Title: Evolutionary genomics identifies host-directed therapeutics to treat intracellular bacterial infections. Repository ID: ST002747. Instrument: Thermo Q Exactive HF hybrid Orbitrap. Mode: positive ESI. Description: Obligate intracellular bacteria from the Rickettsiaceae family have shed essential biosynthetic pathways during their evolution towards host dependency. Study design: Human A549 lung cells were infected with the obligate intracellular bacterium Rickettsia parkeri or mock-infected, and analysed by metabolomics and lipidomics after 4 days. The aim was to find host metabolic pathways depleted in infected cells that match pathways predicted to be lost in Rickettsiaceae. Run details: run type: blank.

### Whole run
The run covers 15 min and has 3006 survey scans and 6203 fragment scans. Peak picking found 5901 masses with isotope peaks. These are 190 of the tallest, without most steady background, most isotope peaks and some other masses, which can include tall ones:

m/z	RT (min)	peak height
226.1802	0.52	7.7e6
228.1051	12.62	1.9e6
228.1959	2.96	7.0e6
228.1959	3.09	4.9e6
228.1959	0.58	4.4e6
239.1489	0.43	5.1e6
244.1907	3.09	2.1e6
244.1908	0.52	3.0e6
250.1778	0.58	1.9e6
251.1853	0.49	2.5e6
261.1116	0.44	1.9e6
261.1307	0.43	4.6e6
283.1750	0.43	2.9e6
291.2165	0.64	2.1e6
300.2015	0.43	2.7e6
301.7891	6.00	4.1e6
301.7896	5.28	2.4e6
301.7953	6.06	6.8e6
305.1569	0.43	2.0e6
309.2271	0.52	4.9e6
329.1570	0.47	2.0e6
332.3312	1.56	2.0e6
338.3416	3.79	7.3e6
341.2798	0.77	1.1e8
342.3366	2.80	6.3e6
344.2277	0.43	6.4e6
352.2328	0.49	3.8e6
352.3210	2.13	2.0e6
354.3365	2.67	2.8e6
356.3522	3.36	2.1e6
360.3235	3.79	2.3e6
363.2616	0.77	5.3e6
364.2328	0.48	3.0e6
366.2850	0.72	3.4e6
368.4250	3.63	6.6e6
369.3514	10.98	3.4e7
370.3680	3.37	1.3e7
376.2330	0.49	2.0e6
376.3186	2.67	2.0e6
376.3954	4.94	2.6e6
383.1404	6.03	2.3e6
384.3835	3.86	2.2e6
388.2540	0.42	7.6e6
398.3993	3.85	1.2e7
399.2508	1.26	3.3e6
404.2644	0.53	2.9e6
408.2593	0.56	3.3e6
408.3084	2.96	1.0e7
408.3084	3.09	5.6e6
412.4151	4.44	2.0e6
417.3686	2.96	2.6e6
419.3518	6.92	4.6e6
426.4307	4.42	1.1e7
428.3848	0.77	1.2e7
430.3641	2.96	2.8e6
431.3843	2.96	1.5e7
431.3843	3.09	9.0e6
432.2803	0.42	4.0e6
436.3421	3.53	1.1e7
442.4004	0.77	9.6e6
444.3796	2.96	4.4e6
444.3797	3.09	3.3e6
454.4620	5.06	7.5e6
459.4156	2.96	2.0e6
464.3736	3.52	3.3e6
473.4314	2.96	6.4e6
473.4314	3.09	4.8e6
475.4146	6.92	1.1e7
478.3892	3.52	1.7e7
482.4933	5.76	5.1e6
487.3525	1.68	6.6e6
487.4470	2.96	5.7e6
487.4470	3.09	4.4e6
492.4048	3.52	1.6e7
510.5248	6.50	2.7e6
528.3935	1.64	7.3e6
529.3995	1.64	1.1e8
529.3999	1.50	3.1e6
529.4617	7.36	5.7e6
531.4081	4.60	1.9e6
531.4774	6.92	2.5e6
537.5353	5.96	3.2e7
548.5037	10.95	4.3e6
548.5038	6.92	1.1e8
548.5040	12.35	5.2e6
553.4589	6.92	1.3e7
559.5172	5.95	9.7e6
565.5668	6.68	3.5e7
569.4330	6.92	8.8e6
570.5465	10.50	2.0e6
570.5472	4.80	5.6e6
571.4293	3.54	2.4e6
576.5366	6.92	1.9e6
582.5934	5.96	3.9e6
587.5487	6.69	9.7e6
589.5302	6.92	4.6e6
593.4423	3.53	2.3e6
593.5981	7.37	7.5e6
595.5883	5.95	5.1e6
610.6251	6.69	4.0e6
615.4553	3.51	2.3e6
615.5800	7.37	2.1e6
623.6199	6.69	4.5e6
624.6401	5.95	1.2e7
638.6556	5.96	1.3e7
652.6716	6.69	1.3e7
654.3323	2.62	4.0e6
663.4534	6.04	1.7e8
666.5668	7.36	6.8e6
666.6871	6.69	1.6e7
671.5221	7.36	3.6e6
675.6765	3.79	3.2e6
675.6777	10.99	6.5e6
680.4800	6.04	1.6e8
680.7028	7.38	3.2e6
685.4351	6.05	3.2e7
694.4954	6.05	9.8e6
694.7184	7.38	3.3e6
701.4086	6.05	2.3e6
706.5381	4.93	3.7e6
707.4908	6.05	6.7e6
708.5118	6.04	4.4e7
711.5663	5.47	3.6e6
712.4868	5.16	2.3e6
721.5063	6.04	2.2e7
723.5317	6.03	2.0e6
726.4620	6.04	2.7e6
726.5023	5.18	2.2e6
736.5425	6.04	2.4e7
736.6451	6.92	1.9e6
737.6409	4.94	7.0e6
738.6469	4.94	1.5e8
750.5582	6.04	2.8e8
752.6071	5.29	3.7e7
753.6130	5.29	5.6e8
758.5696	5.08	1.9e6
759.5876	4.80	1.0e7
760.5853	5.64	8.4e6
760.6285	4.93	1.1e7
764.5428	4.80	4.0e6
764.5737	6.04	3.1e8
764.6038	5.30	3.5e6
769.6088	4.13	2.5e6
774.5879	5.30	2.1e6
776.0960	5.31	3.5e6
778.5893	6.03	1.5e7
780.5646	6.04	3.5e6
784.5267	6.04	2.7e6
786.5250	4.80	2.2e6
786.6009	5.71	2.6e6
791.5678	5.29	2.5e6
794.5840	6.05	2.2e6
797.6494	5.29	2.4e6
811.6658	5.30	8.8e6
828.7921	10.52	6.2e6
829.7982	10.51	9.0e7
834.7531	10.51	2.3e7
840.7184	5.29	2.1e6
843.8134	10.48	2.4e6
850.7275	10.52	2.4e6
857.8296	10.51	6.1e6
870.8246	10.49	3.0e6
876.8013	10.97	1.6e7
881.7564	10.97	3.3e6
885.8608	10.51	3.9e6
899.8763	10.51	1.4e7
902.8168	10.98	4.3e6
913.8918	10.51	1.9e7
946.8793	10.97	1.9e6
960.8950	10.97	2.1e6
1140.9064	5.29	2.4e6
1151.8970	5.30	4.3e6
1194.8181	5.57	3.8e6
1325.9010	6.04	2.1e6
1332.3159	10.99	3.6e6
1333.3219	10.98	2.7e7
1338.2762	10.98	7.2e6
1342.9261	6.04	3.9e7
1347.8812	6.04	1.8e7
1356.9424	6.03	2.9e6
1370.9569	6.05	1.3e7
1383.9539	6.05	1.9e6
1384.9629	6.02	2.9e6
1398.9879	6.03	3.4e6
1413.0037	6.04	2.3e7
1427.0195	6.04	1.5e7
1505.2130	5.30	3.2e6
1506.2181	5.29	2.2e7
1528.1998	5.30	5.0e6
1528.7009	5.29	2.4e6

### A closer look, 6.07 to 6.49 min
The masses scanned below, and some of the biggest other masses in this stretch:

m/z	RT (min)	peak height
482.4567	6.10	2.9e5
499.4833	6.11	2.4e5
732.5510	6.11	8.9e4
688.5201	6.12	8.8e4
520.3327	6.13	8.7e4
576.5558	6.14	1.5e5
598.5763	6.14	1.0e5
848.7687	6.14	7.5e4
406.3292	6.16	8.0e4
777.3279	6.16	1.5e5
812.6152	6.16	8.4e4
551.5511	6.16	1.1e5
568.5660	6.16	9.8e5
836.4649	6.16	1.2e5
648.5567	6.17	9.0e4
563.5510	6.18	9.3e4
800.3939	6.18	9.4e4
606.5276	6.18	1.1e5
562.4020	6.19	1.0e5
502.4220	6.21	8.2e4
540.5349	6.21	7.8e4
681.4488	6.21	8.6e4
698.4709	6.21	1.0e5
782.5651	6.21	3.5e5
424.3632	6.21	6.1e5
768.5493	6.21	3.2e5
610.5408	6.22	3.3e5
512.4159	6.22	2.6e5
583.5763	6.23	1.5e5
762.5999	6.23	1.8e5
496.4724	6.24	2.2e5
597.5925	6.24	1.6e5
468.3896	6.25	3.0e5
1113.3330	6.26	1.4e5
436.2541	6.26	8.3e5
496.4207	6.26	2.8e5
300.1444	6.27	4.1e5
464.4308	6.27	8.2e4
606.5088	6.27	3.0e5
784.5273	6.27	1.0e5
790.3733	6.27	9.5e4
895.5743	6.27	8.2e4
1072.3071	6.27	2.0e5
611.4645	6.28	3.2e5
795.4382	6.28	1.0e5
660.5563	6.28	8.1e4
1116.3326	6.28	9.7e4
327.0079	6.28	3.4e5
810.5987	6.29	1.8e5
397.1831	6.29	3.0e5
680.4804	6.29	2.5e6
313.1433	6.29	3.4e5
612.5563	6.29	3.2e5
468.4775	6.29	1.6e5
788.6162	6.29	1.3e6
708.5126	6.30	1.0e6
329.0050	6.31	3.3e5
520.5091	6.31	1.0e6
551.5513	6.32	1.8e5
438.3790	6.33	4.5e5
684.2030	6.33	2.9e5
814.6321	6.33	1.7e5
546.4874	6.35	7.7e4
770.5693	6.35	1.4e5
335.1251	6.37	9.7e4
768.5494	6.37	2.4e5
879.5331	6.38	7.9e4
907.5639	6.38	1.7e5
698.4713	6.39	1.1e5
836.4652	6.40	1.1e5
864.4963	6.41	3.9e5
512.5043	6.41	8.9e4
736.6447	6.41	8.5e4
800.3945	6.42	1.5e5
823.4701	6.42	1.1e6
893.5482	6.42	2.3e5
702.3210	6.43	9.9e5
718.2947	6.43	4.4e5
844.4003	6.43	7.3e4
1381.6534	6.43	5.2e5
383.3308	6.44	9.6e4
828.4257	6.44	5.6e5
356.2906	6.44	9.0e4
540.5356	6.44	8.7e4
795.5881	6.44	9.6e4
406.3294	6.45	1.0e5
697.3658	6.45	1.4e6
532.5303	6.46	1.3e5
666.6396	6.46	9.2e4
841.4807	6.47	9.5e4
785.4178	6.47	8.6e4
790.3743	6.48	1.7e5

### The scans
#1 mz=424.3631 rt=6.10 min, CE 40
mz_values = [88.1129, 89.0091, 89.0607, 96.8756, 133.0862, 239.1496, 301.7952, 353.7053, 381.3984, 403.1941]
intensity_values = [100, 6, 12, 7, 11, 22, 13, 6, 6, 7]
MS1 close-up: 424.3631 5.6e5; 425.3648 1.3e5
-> Best ion formula, uncertain: C22H50NO6+. Likely class: Organooxygen compounds.
Peak assignments: 239.1496 = C10H23O6+

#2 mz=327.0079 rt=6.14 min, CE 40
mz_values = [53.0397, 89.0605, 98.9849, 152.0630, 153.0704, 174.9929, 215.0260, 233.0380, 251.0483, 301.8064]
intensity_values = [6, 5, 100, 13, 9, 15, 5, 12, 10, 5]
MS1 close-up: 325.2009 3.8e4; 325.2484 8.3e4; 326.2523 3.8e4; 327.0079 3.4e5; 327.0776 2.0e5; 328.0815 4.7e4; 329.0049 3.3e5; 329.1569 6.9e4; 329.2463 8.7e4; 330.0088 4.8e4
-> Best ion formula, uncertain: C9H19Cl3O4P+. This scan alone may not settle the call.
Peak assignments: 53.0397 = C4H5+
Possible structures for C9H18Cl3O4P [M+H]+ (probability): 28% Tris(1-chloro-2-propyl)phosphate, CC(CCl)OP(=O)(OC(C)CCl)OC(C)CCl; 3% Tris(2-chloropropyl) phosphate, CC(Cl)COP(=O)(OCC(C)Cl)OCC(C)Cl; 69% none of these

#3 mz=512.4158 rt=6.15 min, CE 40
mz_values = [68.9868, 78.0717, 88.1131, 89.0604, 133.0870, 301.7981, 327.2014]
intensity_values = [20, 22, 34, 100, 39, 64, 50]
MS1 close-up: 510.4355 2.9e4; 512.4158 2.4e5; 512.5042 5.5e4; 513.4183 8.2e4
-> Best ion formula, uncertain: C26H58NO8+.
Peak assignments: 89.0604 = C4H9O2+; 133.0870 = C6H13O3+

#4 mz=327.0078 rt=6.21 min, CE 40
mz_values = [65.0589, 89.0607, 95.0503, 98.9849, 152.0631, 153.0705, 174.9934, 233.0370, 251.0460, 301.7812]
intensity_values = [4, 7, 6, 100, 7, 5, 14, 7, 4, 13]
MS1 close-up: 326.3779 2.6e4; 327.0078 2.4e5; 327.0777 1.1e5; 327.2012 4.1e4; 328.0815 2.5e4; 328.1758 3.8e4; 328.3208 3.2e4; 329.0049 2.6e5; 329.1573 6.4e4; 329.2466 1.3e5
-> Best ion formula, uncertain: C9H19Cl3O4P+.

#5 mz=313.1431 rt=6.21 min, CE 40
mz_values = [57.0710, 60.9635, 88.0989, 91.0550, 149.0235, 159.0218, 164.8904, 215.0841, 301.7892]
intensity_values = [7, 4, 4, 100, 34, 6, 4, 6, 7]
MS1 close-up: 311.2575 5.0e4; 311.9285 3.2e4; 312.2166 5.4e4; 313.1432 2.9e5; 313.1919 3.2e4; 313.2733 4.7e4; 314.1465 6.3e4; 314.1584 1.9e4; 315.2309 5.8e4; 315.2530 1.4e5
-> Likely Benzyl butyl phthalate, CCCCOC(=O)c1ccccc1C(=O)OCc1ccccc1 or a close isomer (C19H20O4, [M+H]+). Likely class: Benzene and substituted derivatives.
Peak assignments: 57.0710 = C4H9+; 91.0550 = C7H7+; 149.0235 = C8H5O3+

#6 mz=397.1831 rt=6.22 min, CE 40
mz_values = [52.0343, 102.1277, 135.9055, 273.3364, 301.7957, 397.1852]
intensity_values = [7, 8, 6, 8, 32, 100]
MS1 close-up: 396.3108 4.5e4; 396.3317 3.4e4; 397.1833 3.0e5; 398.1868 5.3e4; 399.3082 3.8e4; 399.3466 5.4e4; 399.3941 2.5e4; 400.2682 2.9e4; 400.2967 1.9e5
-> Composition C18H30NaO8+; not identified further. Another ion of the same compound would help confirm this.

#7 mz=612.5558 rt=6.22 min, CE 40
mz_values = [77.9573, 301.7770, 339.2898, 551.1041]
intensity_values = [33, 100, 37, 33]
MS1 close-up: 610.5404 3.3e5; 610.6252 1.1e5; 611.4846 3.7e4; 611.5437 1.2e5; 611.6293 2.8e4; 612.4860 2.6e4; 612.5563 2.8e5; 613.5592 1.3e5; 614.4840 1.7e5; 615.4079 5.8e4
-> Best ion formula, uncertain: C37H74NO5+. Much of the strong signal is not assigned to this ion.

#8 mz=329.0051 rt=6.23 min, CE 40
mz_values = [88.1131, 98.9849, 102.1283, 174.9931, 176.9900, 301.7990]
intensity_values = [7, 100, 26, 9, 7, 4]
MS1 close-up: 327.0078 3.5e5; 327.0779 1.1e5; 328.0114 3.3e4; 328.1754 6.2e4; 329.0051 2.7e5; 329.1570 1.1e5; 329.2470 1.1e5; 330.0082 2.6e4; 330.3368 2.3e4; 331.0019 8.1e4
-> Best ion formula, uncertain: C9H19Cl3O4P+. The selected precursor is its M+2 isotope peak.

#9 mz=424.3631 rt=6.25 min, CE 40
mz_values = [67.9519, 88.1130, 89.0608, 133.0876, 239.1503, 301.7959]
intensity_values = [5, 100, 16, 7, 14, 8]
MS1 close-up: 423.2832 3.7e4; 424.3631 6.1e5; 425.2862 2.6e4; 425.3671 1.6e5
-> Best ion formula, uncertain: C22H50NO6+. Likely class: Organooxygen compounds.
Peak assignments: 239.1503 = C10H23O6+

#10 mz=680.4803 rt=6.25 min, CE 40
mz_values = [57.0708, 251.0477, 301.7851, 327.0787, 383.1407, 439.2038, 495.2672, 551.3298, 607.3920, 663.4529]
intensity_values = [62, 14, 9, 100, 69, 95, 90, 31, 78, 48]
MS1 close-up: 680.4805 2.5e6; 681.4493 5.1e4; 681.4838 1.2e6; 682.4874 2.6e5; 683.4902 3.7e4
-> Best ion formula, uncertain: C42H67NO4P+.

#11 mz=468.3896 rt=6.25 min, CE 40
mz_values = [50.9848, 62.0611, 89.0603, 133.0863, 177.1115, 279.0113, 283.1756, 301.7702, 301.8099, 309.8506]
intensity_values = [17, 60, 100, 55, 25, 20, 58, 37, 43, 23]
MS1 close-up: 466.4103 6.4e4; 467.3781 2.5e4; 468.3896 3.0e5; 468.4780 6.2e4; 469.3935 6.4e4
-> Best ion formula, uncertain: C24H54NO7+.

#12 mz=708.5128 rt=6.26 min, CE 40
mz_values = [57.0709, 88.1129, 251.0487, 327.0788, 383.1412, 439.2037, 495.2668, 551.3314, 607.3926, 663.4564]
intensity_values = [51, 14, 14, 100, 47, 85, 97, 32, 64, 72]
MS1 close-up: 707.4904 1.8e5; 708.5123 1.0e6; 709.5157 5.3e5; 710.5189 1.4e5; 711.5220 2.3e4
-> Fragments with one fitting formula: 88.1129 C5H14N+. Formula: undetermined. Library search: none.

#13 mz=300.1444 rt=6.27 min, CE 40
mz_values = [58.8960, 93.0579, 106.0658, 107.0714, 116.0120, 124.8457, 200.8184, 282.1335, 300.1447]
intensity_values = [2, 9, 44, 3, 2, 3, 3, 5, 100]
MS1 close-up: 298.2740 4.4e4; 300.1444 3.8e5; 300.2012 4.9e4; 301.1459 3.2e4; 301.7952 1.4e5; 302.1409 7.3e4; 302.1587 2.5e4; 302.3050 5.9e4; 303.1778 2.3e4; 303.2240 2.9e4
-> Fragments with one fitting formula: 106.0658 C7H8N+. Tentative formulas, best first: C14H22NO6+ 0.88. Top candidate: [M+H]+ of C14H21NO6. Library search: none.

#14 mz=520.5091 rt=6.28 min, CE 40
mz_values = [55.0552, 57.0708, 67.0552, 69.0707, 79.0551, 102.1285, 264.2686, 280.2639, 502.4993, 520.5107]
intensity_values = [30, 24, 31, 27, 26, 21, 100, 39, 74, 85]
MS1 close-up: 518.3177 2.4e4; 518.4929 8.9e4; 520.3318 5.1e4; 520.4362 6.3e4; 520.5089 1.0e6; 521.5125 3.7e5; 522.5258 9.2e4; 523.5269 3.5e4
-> Composition C34H66NO2+; not identified further.
Peak assignments: 55.0552 = C4H7+; 57.0708 = C4H9+; 67.0552 = C5H7+; 69.0707 = C5H9+; 79.0551 = C6H7+; 102.1285 = C6H16N+; 520.5107 = precursor

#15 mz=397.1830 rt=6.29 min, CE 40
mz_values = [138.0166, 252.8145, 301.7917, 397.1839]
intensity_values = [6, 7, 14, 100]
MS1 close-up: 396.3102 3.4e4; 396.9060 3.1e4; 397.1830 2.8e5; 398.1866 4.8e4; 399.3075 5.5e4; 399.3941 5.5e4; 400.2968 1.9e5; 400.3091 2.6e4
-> Composition C18H30NaO8+; not identified further. Another ion of the same compound would help confirm this.

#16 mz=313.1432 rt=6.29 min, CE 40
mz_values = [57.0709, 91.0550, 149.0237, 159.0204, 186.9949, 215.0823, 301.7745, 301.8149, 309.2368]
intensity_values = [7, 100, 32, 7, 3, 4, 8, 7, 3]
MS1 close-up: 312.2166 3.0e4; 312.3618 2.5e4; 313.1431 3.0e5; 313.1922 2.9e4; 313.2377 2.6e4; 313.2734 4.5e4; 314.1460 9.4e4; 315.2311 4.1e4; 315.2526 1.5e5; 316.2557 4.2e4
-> Likely Benzyl butyl phthalate, CCCCOC(=O)c1ccccc1C(=O)OCc1ccccc1 or a close isomer (C19H20O4, [M+H]+).
Peak assignments: 57.0709 = C4H9+; 91.0550 = C7H7+; 149.0237 = C8H5O3+

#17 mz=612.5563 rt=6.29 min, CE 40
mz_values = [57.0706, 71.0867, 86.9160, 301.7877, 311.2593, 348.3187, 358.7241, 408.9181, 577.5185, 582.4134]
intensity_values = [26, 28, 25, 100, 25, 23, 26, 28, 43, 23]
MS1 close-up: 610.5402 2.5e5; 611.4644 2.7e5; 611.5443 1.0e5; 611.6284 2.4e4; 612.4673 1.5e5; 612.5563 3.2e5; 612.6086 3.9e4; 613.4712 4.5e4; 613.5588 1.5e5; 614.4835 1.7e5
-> Best ion formula, uncertain: C37H74NO5+. Much of the strong signal is not assigned to this ion.

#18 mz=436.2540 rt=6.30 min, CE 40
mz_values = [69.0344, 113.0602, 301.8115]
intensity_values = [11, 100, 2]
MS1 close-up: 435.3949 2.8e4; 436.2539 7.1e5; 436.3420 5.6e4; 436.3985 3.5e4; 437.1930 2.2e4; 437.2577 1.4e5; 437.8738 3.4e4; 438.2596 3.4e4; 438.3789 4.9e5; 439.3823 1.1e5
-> Tentatively C=C(C)C(=O)OCCOCCOCCOCCOCCOCCOC(=O)C(=C)C (C20H34O9, [M+NH4]+).
Peak assignments: 69.0344 = C4H5O+; 113.0602 = C6H9O2+
Possible structures for C20H34O9 [M+NH4]+ (probability): 68% C=C(C)C(=O)OCCOCCOCCOCCOCCOCCOC(=O)C(=C)C; 32% none of these

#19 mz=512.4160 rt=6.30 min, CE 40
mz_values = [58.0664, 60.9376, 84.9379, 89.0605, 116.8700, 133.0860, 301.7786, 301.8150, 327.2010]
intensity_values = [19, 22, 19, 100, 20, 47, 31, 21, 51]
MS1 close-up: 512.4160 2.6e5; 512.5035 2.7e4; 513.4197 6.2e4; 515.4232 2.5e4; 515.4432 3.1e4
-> Ion C26H58NO8+, likely [M+NH4]+ of C26H54O8; structure open. This scan alone may not settle the call.
Peak assignments: 89.0605 = C4H9O2+; 133.0860 = C6H13O3+
Possible structures for C26H54O8 [M+NH4]+ (probability): 33% Dodecylheptaglycol, CCCCCCCCCCCCOCCOCCOCCOCCOCCOCCOCCO; 8% CCCCCCOCCOCCOCCOCCOCCOCCOCCOCCCCCC; 6% CCCCCCCOCCOCCOCCOCCOCCOCCOCCOCCCCC; 53% none of these

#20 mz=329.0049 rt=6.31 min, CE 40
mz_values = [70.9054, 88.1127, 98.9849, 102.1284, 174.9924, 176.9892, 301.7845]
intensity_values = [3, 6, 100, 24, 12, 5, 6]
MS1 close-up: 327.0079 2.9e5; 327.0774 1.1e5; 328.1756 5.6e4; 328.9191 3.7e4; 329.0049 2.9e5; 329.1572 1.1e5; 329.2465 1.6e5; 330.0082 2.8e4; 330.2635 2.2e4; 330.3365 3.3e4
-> Best ion formula, uncertain: C9H19Cl3O4P+. The selected precursor is its M+2 isotope peak. The spectrum may be mixed.

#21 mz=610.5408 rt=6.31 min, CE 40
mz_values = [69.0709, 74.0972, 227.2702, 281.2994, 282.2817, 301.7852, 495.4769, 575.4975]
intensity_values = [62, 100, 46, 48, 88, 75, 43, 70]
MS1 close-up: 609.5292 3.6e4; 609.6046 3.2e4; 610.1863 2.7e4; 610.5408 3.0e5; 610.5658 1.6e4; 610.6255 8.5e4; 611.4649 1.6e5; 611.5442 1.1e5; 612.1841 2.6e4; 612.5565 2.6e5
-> Best ion formula, uncertain: C37H72NO5+.

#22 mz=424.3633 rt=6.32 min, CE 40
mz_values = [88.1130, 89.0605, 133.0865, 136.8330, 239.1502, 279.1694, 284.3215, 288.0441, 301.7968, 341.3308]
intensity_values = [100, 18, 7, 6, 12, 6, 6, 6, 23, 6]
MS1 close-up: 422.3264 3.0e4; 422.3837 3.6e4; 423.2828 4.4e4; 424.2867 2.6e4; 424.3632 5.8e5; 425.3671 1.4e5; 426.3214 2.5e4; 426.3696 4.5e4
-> Composition C22H50NO6+; not identified further. Likely class: Organooxygen compounds.
Peak assignments: 239.1502 = C10H23O6+

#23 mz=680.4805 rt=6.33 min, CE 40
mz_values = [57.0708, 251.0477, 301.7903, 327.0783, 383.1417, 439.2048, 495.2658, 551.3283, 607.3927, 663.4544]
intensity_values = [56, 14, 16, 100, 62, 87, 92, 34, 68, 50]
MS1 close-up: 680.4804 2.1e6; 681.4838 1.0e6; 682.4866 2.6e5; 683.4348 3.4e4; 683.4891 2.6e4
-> Best ion formula, uncertain: C42H67NO4P+.

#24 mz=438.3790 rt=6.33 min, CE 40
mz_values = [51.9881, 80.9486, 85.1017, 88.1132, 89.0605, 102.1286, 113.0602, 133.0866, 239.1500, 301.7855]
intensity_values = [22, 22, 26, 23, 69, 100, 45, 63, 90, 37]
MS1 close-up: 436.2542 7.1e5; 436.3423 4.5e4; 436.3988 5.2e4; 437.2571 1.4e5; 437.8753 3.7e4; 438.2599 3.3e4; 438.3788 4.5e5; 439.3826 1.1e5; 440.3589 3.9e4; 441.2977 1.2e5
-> Composition C23H52NO6+; not identified further. Likely class: Organooxygen compounds.
Peak assignments: 85.1017 = C6H13+; 113.0602 = C6H9O2+; 239.1500 = C10H23O6+

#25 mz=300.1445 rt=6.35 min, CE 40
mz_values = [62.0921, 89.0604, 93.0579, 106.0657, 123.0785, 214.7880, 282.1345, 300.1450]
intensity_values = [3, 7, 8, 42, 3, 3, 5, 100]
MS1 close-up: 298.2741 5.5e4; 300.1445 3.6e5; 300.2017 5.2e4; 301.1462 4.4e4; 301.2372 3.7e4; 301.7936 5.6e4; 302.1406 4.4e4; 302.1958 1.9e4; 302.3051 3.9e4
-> Neutral losses: H2O to 282.1345. Tentative formulas, best first: C14H22NO6+ 0.82. Top candidate: [M+H]+ of C14H21NO6. Under C14H22NO6+: assigned ions: 282.1345 C14H20NO5+, 106.0657 C7H8N+, 89.0604 C4H9O2+. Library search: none.

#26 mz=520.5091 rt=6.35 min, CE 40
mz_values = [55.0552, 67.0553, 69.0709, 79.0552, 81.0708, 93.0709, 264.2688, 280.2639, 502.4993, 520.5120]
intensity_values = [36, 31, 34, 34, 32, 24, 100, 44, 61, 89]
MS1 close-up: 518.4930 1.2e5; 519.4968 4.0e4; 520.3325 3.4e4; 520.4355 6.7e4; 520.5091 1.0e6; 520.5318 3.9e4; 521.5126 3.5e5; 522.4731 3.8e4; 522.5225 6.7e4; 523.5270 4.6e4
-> Composition C34H66NO2+; not identified further.
Peak assignments: 55.0552 = C4H7+; 67.0553 = C5H7+; 69.0709 = C5H9+; 79.0552 = C6H7+; 81.0708 = C6H9+; 93.0709 = C7H9+; 520.5120 = precursor

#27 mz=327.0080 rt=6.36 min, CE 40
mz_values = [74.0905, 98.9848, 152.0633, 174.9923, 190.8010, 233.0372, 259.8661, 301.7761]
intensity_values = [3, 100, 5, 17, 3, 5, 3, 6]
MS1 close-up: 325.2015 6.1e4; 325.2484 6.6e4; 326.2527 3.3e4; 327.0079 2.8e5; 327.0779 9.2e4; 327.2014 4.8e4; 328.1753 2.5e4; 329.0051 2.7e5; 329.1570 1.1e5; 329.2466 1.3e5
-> Best ion formula, uncertain: C9H19Cl3O4P+.
Peak assignments: 174.9923 = C3H9ClO4P+

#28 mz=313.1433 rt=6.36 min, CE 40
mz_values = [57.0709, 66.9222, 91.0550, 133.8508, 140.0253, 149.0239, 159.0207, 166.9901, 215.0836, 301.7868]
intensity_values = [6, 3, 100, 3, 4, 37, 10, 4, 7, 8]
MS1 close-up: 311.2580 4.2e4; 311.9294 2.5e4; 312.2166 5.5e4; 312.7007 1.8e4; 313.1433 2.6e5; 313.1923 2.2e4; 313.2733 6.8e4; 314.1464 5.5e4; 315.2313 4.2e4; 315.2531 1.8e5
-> Likely Benzyl butyl phthalate, CCCCOC(=O)c1ccccc1C(=O)OCc1ccccc1 or a close isomer (C19H20O4, [M+H]+).
Peak assignments: 57.0709 = C4H9+; 91.0550 = C7H7+; 149.0239 = C8H5O3+

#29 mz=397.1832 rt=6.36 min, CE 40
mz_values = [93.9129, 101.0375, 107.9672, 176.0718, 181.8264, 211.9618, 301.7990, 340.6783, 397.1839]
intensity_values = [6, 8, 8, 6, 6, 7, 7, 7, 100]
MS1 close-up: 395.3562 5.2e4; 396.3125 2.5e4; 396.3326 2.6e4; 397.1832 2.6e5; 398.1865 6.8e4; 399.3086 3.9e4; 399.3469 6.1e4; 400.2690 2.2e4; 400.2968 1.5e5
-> Composition C18H30NaO8+; not identified further. Another ion of the same compound would help confirm this.

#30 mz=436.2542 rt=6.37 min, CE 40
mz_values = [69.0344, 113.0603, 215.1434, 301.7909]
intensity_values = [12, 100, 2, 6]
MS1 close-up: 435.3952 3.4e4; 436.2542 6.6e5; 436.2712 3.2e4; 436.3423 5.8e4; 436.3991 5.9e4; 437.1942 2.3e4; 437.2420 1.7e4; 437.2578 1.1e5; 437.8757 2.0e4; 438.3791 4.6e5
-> Ion C20H38NO9+, likely [M+NH4]+ of C20H34O9; structure open.
Peak assignments: 69.0344 = C4H5O+; 113.0603 = C6H9O2+
Possible structures for C20H34O9 [M+NH4]+ (probability): 57% C=C(C)C(=O)OCCOCCOCCOCCOCCOCCOC(=O)C(=C)C; 43% none of these

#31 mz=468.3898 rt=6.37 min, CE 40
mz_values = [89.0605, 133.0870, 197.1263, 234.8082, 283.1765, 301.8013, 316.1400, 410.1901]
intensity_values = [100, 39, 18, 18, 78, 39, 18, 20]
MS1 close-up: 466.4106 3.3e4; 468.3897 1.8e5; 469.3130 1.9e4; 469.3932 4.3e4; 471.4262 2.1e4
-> Ion C24H54NO7+, likely [M+NH4]+ of C24H50O7; structure open.
Peak assignments: 283.1765 = C12H27O7+
Possible structures for C24H50O7 [M+NH4]+ (probability): 14% Hexaethylene glycol monododecyl ether, CCCCCCCCCCCCOCCOCCOCCOCCOCCOCCO; 10% CCCCCCCCCCC(C)OCCOCCOCCOCCOCCOCCO (in silico); 5% CC(C)CC(C)CC(CC(C)C)OCCOCCOCCOCCOCCOCCO; 71% none of these

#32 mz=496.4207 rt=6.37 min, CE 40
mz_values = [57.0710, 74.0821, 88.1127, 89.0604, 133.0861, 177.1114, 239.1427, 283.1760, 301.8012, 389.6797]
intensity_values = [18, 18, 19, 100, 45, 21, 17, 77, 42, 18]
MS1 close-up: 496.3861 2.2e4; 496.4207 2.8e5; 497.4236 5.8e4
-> Ion C26H58NO7+, likely [M+NH4]+ of C26H54O7; structure open.
Peak assignments: 57.0710 = C4H9+; 283.1760 = C12H27O7+
Possible structures for C26H54O7 [M+NH4]+ (probability): 28% 3,6,9,12,15,18-Hexaoxadotriacontan-1-ol, CCCCCCCCCCCCCCOCCOCCOCCOCCOCCOCCO; 4% CCCCCCCCCCCCC(C)OCCOCCOCCOCCOCCOCCO (in silico); 68% none of these

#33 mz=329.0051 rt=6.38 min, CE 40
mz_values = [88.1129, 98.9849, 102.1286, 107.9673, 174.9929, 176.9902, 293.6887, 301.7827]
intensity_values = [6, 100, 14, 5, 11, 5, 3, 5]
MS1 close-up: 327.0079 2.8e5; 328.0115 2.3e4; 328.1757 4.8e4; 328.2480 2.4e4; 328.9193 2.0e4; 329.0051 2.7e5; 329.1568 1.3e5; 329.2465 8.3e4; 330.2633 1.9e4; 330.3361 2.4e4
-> Best ion formula, uncertain: C9H19Cl3O4P+. The selected precursor is its M+2 isotope peak.

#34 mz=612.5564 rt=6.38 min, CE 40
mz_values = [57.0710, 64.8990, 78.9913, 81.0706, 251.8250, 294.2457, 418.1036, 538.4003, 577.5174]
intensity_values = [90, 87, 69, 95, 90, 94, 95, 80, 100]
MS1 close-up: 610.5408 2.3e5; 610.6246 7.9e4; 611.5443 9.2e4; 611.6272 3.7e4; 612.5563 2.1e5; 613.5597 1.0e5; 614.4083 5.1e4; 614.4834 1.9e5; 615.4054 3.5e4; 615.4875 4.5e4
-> Best ion formula, uncertain: C37H74NO5+. Much of the strong signal is not assigned to this ion.

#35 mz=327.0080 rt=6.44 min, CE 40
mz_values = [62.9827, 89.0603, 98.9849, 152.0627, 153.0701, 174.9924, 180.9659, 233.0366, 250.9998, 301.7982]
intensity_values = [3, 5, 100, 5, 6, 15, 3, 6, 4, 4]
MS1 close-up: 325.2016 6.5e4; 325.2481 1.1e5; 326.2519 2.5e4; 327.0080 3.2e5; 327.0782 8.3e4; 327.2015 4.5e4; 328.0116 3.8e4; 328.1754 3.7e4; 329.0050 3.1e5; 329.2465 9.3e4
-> Best ion formula, uncertain: C9H19Cl3O4P+.
Peak assignments: 174.9924 = C3H9ClO4P+

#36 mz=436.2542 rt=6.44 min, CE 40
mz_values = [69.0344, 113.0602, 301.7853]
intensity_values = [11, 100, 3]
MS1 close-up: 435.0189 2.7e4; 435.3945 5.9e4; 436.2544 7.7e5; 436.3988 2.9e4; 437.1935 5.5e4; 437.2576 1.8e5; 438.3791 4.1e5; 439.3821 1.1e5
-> Ion C20H38NO9+, likely [M+NH4]+ of C20H34O9; structure open.
Peak assignments: 69.0344 = C4H5O+; 113.0602 = C6H9O2+
Possible structures for C20H34O9 [M+NH4]+ (probability): 57% C=C(C)C(=O)OCCOCCOCCOCCOCCOCCOC(=O)C(=C)C; 43% none of these

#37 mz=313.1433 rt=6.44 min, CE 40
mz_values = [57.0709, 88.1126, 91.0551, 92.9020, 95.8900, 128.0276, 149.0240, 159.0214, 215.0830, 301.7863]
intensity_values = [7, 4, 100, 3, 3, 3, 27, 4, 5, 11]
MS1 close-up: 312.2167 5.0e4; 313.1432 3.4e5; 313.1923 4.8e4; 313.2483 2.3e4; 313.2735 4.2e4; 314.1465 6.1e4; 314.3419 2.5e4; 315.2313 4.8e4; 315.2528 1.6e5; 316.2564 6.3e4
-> Likely Benzyl butyl phthalate, CCCCOC(=O)c1ccccc1C(=O)OCc1ccccc1 or a close isomer (C19H20O4, [M+H]+). Likely class: Benzene and substituted derivatives.
Peak assignments: 57.0709 = C4H9+; 91.0551 = C7H7+; 149.0240 = C8H5O3+

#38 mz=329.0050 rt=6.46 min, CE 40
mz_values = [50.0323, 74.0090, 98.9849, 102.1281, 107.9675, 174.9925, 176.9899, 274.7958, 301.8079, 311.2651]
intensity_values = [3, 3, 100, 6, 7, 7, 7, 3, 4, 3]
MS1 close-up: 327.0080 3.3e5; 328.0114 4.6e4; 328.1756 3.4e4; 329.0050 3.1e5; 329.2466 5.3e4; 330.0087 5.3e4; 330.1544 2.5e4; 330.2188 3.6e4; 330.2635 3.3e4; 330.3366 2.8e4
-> Best ion formula, uncertain: C9H19Cl3O4P+. The selected precursor is its M+2 isotope peak.

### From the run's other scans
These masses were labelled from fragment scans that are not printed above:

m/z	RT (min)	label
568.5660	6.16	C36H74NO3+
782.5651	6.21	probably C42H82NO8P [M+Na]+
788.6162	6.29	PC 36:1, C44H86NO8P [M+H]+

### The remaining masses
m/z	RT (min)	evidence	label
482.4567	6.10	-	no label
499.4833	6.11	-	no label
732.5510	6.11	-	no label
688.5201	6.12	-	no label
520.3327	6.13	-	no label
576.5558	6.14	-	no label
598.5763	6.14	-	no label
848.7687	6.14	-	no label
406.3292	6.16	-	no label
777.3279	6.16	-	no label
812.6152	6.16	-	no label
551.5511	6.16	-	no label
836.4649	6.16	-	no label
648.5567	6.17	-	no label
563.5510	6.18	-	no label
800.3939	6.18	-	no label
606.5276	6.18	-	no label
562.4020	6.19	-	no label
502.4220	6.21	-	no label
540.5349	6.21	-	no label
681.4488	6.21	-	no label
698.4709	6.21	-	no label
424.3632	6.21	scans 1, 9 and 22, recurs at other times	tentatively C22H50NO6+ (perhaps background, or a peak's tail)
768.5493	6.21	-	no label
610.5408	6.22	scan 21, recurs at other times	tentatively C37H72NO5+ (perhaps background, or a peak's tail)
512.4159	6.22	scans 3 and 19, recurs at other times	probably C26H54O8 [M+NH4]+ (perhaps background, or a peak's tail)
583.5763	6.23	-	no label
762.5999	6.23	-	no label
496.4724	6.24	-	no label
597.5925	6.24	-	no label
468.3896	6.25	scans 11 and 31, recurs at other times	probably C24H50O7 [M+NH4]+ (perhaps background, or a peak's tail)
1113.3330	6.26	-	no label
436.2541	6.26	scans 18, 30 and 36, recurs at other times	tentatively C=C(C)C(=O)OCCOCCOCCOCCOCCOCCOC(=O)C(=C)C, C20H34O9 [M+NH4]+, usually a lab contaminant (perhaps background, or a peak's tail)
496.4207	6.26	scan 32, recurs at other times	probably C26H54O7 [M+NH4]+ (perhaps background, or a peak's tail)
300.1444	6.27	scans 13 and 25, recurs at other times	no label (perhaps background, or a peak's tail)
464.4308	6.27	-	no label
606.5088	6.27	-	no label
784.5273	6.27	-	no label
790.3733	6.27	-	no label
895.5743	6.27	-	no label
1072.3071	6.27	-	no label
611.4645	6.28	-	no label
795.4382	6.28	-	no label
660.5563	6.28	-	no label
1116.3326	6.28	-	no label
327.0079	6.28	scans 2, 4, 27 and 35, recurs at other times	tentatively C9H19Cl3O4P+ (perhaps background, or a peak's tail)
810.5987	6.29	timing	probably [M+Na]+ of the molecule that gives 788.6162 (PC 36:1)
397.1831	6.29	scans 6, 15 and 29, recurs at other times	probably C18H30NaO8+ (perhaps background, or a peak's tail)
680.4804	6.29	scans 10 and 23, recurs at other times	tentatively C42H67NO4P+ (perhaps background, or a peak's tail)
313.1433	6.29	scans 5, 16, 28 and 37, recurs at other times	likely Benzyl butyl phthalate or an isomer, C19H20O4 [M+H]+, usually a lab contaminant (perhaps background, or a peak's tail)
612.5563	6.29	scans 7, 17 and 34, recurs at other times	tentatively C37H74NO5+ (the spectrum may be mixed) (perhaps background, or a peak's tail)
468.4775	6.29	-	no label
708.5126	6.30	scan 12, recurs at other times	no label (perhaps background, or a peak's tail)
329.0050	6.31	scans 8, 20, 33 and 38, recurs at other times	perhaps an isotope peak of C9H19Cl3O4P+ (perhaps background, or a peak's tail)
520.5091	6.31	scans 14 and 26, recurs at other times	C34H66NO2+ (perhaps background, or a peak's tail)
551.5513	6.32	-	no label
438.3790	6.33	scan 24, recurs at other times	C23H52NO6+ (perhaps background, or a peak's tail)
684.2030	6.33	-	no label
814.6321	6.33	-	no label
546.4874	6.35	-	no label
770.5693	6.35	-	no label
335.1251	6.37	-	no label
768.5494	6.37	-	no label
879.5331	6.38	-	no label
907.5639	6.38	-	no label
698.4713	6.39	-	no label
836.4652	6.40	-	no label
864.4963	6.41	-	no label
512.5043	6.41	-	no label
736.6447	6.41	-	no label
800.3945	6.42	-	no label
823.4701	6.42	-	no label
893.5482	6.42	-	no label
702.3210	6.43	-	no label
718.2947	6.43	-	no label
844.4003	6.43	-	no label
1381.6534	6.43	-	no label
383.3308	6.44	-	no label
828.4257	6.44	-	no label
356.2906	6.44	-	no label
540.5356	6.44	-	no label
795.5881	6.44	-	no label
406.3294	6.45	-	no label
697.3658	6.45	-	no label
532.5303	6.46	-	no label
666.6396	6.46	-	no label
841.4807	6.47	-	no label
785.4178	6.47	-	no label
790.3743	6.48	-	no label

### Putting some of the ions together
- At 6.29 min, 2 masses probably come from one molecule, PC 36:1 (C44H86NO8P): 788.6162 [M+H]+ and 810.5987 [M+Na]+.